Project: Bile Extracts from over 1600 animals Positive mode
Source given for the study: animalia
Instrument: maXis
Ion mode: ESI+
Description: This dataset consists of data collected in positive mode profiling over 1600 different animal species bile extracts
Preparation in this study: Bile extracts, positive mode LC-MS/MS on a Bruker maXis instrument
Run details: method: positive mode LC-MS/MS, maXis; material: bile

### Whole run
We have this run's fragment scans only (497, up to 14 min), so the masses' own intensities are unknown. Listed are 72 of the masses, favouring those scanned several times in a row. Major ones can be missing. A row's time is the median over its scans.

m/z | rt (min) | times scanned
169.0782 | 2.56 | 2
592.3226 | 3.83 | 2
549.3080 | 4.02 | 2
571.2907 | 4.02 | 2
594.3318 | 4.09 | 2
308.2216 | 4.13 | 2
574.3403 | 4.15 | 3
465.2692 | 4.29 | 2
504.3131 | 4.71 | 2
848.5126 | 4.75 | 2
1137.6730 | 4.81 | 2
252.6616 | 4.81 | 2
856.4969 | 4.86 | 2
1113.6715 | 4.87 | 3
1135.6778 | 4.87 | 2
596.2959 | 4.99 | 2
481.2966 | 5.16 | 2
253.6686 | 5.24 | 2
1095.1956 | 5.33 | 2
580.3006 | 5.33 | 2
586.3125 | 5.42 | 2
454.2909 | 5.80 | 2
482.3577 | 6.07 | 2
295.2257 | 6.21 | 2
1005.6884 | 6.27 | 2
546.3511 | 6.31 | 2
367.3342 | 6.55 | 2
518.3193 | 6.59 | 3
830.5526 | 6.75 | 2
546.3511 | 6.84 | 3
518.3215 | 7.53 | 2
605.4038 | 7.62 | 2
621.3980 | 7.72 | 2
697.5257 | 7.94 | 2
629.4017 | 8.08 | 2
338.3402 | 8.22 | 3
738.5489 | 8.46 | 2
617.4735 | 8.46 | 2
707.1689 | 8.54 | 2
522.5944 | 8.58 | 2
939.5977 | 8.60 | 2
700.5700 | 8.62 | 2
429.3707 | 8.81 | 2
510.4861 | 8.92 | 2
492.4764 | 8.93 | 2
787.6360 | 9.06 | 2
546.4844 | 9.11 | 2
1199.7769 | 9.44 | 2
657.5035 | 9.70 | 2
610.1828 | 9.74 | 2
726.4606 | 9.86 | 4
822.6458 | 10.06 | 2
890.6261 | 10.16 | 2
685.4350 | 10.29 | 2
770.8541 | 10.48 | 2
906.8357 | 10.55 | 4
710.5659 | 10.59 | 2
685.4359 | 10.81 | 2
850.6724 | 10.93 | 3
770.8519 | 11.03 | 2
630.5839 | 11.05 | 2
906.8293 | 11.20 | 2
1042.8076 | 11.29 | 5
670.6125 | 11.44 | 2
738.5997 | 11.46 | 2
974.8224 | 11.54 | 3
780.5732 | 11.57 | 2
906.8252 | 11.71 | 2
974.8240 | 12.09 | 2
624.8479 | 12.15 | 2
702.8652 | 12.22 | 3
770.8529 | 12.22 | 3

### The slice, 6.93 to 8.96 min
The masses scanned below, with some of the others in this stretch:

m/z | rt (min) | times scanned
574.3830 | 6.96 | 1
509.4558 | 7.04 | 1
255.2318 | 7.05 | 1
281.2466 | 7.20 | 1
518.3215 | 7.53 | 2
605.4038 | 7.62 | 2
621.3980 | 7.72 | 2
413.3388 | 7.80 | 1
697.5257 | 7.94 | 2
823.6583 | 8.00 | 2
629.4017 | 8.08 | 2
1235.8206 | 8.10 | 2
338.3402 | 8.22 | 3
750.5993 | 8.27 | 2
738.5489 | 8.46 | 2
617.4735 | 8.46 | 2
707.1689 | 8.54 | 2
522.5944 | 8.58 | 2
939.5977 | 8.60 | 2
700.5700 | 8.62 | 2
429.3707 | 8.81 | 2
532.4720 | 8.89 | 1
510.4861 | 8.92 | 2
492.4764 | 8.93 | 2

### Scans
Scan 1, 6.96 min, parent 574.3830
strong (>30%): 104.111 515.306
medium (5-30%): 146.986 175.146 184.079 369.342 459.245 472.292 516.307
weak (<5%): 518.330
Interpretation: Ion C28H58NNaO7P+, likely [M+Na]+ of C28H58NO7P; structure open. Confidence 0.92.
Fragment ions:
- 459.245: C21H41NaO7P+
- 515.306: C25H49NaO7P+
- 516.307: C24H48NNaO7P+

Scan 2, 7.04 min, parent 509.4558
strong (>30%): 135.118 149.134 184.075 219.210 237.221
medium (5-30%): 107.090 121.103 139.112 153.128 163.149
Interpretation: Fragments with one fitting formula: 163.149 C12H19+, 153.128 C10H17O+, 135.118 C10H15+. No confident formula. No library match.

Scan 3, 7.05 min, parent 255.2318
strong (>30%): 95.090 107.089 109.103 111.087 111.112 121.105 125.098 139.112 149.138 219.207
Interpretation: Tentative composition C16H31O2+. Some main peaks are unassigned, so the spectrum may be mixed.

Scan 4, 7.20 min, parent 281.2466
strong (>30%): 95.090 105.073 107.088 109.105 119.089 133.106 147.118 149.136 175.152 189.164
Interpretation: Composition C18H33O2+; not identified further. This scan alone may not settle the call. Some main peaks are unassigned, so the spectrum may be mixed.

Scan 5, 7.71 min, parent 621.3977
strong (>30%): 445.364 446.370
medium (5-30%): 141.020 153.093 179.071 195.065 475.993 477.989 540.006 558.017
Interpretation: Tentative composition C35H57O9+. Confidence 0.67.
Fragment ions:
- 141.020: C6H5O4+
- 179.071: C10H11O3+
- 195.065: C10H11O4+
- 445.364: C29H49O3+

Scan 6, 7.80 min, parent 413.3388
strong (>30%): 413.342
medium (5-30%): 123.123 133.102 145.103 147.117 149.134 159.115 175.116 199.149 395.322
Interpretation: Tentative composition C28H45O2+.

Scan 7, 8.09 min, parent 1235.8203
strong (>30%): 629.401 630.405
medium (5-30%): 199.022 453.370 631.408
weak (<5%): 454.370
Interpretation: Composition C70H116NaO16+; not identified further. This ion alone may not settle the call. Some main peaks are unassigned, so the spectrum may be mixed.

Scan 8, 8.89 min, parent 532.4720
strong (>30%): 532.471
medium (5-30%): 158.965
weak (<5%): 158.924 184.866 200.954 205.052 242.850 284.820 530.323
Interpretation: Composition C32H63NNaO3+; not identified further. This ion alone may not settle the call.

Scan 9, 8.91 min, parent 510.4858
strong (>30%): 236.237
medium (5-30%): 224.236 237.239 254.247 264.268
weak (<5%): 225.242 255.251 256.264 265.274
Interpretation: Probably Cer 32:1;O2, C32H63NO3, as [M+H]+. Confidence 0.84.
Fragment ions:
- 224.236: C15H30N+
- 236.237: C16H30N+
- 254.247: C16H32NO+
- 264.268: C18H34N+

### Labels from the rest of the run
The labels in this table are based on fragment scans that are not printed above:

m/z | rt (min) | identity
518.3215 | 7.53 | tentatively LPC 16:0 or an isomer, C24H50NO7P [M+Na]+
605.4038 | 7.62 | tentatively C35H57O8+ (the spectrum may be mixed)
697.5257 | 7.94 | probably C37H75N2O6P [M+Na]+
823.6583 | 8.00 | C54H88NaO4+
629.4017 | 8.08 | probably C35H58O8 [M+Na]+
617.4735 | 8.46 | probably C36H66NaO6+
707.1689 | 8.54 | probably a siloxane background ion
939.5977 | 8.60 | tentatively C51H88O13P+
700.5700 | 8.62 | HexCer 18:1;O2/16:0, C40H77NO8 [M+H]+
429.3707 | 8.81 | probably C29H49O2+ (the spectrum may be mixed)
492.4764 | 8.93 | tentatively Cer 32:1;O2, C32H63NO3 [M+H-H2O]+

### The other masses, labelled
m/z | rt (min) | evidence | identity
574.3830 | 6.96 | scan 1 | probably C28H58NO7P [M+Na]+
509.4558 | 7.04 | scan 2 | unassigned
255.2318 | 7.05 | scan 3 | tentatively C16H31O2+ (the spectrum may be mixed)
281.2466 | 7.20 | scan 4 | probably C18H33O2+ (the spectrum may be mixed)
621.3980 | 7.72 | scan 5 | tentatively C35H57O9+
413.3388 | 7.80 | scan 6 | tentatively C28H45O2+
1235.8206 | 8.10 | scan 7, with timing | probably [2M+Na]+ of the molecule that gives 629.4017 (C35H58O8)
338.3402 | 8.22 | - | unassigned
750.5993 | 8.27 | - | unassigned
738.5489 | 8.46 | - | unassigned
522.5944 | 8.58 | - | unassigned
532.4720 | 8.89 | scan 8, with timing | probably [M+Na]+ of the molecule that gives 510.4861 (likely Cer 32:1;O2)
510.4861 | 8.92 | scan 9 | likely Cer 32:1;O2, C32H63NO3 [M+H]+

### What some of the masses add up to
- At 8.08 min, 2 masses probably come from one molecule, C35H58O8: 629.4017 [M+Na]+ and 1235.8206 [2M+Na]+.
- At 8.92 min, 2 masses probably come from one molecule, likely Cer 32:1;O2 (C32H63NO3): 510.4861 [M+H]+ and 532.4720 [M+Na]+.